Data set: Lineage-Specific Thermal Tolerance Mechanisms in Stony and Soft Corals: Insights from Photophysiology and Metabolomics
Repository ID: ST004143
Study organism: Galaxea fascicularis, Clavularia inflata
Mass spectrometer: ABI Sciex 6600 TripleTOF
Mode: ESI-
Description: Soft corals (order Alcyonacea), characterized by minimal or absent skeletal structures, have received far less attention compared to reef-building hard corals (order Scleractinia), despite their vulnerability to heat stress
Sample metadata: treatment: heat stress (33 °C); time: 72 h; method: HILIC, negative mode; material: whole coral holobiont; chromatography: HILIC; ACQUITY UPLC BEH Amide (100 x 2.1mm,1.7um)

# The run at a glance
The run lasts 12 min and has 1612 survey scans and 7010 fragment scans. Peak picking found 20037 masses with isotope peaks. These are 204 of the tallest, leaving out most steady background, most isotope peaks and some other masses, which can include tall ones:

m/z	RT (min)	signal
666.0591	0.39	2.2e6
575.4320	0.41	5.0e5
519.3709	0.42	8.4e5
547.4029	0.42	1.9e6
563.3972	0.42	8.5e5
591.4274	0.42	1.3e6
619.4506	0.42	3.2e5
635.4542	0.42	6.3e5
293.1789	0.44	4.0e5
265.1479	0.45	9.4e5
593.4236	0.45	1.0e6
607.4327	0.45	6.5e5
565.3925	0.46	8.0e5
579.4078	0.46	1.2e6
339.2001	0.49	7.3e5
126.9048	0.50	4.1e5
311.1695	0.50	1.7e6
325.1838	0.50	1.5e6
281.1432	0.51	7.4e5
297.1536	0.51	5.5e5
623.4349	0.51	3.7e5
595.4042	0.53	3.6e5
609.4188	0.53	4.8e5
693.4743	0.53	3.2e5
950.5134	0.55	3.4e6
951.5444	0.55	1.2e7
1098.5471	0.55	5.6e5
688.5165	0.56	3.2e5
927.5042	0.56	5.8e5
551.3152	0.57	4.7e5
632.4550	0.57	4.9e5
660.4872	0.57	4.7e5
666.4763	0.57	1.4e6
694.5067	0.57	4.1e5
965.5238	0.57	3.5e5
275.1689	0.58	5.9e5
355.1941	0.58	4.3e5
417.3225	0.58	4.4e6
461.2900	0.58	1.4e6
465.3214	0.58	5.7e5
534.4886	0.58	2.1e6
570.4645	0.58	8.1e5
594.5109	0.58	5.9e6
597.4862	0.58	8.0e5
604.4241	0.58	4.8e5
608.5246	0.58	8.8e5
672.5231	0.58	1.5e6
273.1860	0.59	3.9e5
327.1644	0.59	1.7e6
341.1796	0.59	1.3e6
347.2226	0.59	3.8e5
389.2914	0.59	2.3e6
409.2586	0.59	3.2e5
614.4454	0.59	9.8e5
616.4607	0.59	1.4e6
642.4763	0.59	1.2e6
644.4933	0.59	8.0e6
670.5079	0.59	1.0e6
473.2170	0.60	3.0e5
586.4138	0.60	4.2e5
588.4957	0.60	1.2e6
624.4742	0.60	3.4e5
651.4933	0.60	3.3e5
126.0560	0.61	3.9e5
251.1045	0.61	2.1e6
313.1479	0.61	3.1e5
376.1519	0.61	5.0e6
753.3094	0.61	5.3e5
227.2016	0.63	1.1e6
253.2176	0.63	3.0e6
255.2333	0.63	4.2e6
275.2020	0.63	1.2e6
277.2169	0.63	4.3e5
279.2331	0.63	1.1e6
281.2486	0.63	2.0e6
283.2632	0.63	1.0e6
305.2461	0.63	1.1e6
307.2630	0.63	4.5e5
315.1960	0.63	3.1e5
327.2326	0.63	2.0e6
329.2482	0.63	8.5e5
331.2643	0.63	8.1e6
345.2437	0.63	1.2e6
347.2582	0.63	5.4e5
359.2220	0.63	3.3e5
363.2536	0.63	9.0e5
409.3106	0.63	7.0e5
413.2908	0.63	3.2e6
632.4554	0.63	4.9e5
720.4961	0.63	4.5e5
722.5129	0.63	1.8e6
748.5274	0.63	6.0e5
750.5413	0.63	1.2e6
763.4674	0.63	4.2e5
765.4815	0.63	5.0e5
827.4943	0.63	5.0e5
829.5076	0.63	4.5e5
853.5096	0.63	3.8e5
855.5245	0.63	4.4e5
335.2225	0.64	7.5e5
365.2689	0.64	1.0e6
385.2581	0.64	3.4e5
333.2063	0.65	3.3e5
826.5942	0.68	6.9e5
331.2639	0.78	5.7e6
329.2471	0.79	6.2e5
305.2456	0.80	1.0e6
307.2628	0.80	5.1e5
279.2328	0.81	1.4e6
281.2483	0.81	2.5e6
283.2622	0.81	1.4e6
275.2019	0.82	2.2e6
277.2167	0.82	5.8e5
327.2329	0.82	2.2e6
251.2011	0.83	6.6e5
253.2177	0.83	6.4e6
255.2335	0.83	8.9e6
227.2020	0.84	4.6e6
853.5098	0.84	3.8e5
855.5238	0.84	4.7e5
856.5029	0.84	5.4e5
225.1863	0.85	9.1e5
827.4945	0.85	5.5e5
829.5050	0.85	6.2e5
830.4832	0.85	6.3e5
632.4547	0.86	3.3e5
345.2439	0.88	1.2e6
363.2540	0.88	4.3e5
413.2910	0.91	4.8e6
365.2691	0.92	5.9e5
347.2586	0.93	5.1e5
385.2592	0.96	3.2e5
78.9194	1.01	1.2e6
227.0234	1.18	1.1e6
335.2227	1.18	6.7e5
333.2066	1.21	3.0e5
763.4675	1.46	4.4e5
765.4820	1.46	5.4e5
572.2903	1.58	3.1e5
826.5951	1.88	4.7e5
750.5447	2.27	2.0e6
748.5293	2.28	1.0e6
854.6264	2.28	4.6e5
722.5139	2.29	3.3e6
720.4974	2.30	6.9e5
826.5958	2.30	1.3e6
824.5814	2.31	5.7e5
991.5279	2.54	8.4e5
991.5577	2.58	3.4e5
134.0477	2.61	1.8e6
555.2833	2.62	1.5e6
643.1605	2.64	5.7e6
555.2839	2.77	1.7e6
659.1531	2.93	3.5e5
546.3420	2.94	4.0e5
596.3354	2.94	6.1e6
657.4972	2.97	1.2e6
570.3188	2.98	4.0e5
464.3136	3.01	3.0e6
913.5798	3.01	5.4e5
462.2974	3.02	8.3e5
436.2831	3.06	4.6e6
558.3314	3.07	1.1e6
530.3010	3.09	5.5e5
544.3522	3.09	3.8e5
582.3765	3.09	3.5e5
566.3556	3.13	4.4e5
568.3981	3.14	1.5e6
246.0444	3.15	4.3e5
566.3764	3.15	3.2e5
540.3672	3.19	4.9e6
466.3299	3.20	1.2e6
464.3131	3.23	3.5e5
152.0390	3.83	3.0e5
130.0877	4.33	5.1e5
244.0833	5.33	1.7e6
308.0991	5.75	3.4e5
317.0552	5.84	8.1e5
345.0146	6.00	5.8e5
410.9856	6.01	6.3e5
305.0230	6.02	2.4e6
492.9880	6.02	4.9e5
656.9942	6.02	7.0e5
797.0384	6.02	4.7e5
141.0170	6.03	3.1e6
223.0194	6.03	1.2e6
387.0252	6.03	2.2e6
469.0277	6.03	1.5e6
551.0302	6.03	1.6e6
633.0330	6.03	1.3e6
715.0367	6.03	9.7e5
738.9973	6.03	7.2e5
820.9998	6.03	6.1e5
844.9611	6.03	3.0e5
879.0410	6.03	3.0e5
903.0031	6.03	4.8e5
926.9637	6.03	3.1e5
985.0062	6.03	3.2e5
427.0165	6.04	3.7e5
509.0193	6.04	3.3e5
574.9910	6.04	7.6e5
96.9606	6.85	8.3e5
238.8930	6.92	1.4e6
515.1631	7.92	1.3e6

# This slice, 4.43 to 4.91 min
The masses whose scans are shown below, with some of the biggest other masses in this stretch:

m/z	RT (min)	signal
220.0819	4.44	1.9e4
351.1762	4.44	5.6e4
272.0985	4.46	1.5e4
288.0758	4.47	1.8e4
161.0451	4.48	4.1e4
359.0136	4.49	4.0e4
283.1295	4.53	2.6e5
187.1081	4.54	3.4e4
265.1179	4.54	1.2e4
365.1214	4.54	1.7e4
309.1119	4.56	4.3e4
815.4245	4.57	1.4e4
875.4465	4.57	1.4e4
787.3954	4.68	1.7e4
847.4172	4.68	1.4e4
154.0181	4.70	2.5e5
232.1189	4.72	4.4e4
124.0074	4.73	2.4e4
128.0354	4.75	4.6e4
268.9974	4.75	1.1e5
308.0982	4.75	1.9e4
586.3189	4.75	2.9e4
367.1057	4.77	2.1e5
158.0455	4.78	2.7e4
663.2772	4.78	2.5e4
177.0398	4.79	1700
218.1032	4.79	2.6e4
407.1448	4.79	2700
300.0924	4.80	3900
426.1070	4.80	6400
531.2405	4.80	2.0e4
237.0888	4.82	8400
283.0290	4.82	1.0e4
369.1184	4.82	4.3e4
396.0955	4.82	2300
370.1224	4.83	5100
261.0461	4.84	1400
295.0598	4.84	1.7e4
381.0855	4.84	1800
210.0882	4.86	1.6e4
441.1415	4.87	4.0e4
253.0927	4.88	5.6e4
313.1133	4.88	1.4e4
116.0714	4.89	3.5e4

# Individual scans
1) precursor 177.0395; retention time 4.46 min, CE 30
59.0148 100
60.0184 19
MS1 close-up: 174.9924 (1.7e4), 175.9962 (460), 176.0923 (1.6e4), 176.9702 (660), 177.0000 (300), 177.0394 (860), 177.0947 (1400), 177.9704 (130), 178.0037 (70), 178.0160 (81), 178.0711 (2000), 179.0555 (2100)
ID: Best ion formula, uncertain: C6H9O6-. The spectrum may be mixed.
Assigned peaks: 59.0148 = C2H3O2- (C4H6O4 lost)

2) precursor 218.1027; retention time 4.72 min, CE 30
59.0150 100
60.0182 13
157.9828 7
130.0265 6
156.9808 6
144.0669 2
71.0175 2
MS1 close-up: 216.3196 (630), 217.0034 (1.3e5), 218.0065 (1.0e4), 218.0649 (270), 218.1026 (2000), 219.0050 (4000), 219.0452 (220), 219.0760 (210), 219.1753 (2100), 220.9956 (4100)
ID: Composition C9H16NO5-; not identified further. A better scan would help confirm this. The spectrum may be mixed.

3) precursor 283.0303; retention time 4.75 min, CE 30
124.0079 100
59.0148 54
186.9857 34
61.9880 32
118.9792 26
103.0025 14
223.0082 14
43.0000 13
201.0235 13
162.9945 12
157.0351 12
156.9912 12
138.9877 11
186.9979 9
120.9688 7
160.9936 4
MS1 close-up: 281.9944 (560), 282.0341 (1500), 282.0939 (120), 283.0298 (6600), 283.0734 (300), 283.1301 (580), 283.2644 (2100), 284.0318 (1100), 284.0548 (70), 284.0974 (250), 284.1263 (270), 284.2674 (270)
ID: Fragments with one fitting formula: 103.0025 C3H3O4-, 59.0148 C2H3O2-. No confident formula. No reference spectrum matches.

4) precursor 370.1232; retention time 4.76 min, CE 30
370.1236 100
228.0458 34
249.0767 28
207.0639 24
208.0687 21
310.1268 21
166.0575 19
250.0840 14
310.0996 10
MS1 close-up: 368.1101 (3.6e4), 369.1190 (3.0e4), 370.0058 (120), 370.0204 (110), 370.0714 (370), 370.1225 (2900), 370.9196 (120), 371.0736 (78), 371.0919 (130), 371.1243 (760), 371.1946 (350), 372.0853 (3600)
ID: Best ion formula, uncertain: C17H21O9-. The selected precursor is its M+1 isotope peak.

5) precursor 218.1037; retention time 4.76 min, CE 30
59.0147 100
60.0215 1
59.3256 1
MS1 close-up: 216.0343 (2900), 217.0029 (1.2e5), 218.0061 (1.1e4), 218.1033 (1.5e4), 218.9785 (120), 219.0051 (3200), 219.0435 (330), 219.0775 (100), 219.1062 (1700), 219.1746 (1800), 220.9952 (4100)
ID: Composition C9H16NO5-; not identified further.
Assigned peaks: 59.0147 = C2H3O2- (C7H13NO3 lost)

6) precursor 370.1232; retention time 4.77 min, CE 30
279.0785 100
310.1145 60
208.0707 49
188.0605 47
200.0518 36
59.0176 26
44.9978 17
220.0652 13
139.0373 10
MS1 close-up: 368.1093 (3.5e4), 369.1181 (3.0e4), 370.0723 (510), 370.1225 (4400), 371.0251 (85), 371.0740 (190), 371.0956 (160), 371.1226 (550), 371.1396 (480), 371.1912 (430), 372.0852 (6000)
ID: Best ion formula, uncertain: C17H21O9-. The selected precursor is its M+1 isotope peak.

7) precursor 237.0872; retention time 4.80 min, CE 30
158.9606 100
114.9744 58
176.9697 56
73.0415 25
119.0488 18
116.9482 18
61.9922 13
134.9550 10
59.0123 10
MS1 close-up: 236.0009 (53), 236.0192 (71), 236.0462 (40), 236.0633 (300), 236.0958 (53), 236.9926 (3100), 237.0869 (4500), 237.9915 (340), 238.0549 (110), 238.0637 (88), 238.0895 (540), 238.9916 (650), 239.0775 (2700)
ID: Best ion formula, uncertain: C11H13N2O4-. Some main peaks are unassigned, so the spectrum may be mixed.

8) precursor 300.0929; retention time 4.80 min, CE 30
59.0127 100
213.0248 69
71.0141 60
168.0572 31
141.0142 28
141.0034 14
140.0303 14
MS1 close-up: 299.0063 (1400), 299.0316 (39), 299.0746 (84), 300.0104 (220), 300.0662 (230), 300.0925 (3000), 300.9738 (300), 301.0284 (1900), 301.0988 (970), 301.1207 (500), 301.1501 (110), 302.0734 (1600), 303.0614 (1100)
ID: Fragments with one fitting formula: 71.0141 C3H3O2-, 59.0127 C2H3O2-. No confident formula. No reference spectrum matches.

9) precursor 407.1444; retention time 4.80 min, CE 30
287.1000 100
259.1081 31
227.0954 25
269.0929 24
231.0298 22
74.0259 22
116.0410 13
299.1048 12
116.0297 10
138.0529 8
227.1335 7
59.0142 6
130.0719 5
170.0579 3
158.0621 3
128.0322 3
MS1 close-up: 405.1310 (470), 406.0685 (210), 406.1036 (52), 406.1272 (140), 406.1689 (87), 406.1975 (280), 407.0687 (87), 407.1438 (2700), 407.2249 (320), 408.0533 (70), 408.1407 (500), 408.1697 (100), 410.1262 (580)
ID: Fragments with one fitting formula: 74.0259 C2H4NO2-, 59.0142 C2H3O2-. Often a marker: 74.0259 (glycinate); isomers are possible. No confident formula. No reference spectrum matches.

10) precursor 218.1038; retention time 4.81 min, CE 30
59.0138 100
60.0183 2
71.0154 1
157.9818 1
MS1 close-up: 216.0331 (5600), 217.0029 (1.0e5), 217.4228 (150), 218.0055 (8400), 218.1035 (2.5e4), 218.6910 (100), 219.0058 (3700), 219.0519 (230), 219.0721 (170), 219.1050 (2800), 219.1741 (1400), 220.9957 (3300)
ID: Composition C9H16NO5-; not identified further.
Assigned peaks: 59.0138 = C2H3O2- (C7H13NO3 lost)

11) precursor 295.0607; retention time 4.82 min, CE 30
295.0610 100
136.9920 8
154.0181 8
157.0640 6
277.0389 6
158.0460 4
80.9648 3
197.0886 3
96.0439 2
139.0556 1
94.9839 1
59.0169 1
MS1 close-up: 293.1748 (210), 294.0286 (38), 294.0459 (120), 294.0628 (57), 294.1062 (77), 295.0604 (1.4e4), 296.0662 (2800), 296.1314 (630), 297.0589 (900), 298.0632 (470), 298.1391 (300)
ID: Best ion formula, uncertain: C9H15N2O7S-.
Assigned peaks: 80.9648 = HO3S-; 94.9839 = C4HNS-•; 136.9920 = C3H5O4S- (C6H10N2O3 lost); 139.0556 = C3H11N2O2S- (C6H4O5 lost); 154.0181 = C3H8NO4S- (C6H7NO3 lost); 158.0460 = C6H8NO4- (C3H7NO3S lost); 295.0610 = C9H15N2O7S- (precursor)

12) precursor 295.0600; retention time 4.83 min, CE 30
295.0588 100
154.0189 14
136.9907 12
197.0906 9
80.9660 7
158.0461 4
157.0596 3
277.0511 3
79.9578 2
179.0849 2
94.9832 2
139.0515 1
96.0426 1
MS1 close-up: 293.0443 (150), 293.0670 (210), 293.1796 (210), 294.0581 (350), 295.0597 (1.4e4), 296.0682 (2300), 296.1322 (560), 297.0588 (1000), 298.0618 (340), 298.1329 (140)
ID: Best ion formula, uncertain: C9H15N2O7S-.
Assigned peaks: 80.9660 = HO3S-; 94.9832 = C4HNS-•; 136.9907 = C3H5O4S- (C6H10N2O3 lost); 139.0515 = C6H7N2O2- (C3H8O5S lost); 154.0189 = C3H8NO4S- (C6H7NO3 lost); 158.0461 = C6H8NO4- (C3H7NO3S lost); 179.0849 = C6H15N2O2S- (C3O5 lost); 277.0511 = C9H13N2O6S- (H2O lost); 295.0588 = C9H15N2O7S- (precursor)

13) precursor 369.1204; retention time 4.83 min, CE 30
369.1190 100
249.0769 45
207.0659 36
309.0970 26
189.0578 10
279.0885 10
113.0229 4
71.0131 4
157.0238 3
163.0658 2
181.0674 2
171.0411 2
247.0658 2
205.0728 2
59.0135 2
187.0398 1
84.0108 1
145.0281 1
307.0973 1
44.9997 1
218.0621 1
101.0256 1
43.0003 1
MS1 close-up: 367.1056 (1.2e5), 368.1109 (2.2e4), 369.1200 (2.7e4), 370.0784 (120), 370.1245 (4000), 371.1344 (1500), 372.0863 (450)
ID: Composition C17H21O9-; not identified further.
Assigned peaks: 71.0131 = C3H3O2-; 207.0659 = C11H11O4- (C6H10O5 lost); 249.0769 = C13H13O5- (C4H8O4 lost); 279.0885 = C14H15O6- (C3H6O3 lost); 309.0970 = C15H17O7- (C2H4O2 lost); 369.1190 = C17H21O9- (precursor)

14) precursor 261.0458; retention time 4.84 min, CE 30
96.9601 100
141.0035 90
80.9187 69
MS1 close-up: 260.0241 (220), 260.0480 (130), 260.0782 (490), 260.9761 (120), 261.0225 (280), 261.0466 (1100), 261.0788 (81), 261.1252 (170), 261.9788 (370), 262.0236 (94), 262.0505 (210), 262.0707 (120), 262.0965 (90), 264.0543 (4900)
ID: Likely inorganic or metal-containing ion. A better scan would help confirm this.

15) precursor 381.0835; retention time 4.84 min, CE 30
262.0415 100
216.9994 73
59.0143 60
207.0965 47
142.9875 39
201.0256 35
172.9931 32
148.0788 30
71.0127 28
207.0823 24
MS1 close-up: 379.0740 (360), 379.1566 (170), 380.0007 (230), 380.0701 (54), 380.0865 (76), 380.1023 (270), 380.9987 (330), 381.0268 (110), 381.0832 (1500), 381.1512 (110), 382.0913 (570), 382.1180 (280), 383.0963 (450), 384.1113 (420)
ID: Fragments with one fitting formula: 71.0127 C3H3O2-, 59.0143 C2H3O2-. No confident formula. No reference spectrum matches.

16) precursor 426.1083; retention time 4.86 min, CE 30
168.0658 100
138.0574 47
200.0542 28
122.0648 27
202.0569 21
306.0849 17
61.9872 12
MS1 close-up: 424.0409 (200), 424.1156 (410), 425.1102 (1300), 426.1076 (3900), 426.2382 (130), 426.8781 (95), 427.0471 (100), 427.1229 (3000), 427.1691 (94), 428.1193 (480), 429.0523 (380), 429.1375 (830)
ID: No confident formula. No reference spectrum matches.

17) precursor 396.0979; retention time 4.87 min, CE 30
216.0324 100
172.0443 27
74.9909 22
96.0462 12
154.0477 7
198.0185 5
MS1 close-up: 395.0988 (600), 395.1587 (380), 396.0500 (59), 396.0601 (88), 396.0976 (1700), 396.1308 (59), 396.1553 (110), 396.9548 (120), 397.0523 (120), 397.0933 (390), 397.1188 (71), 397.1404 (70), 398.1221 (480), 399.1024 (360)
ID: Fragments with one fitting formula: 96.0462 C5H6NO-. No confident formula. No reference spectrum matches.

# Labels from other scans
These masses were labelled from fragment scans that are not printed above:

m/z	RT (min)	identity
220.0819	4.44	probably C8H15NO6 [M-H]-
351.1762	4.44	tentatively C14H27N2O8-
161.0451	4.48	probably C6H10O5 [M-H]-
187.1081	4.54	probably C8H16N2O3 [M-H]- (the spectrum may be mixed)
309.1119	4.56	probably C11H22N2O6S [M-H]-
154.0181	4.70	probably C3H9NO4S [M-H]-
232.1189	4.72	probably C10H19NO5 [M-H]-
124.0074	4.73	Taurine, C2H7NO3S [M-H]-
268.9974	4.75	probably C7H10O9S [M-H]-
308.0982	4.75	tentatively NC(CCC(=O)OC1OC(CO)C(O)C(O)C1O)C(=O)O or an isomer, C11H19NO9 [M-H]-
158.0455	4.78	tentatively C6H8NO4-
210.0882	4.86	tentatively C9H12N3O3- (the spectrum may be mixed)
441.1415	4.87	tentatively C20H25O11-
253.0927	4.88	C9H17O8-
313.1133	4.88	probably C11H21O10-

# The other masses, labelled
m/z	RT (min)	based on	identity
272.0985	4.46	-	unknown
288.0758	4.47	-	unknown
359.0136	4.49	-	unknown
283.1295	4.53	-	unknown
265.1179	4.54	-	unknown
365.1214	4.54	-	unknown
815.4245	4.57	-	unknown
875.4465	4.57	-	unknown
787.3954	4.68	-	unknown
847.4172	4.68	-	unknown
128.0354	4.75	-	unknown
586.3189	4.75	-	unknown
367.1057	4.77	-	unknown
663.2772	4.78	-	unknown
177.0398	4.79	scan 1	tentatively C6H9O6- (the spectrum may be mixed)
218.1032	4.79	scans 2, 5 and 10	probably C9H16NO5- (the spectrum may be mixed)
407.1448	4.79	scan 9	unknown
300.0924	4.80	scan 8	unknown
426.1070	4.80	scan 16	unknown
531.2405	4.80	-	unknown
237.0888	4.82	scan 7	tentatively C11H13N2O4- (the spectrum may be mixed)
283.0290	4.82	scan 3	unknown
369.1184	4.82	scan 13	C17H21O9-
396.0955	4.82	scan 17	unknown
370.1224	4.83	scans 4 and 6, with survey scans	probably an isotope peak of 369.1184
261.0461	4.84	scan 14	probably an inorganic or metal-containing ion
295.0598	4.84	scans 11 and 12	tentatively C9H15N2O7S-
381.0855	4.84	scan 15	unknown
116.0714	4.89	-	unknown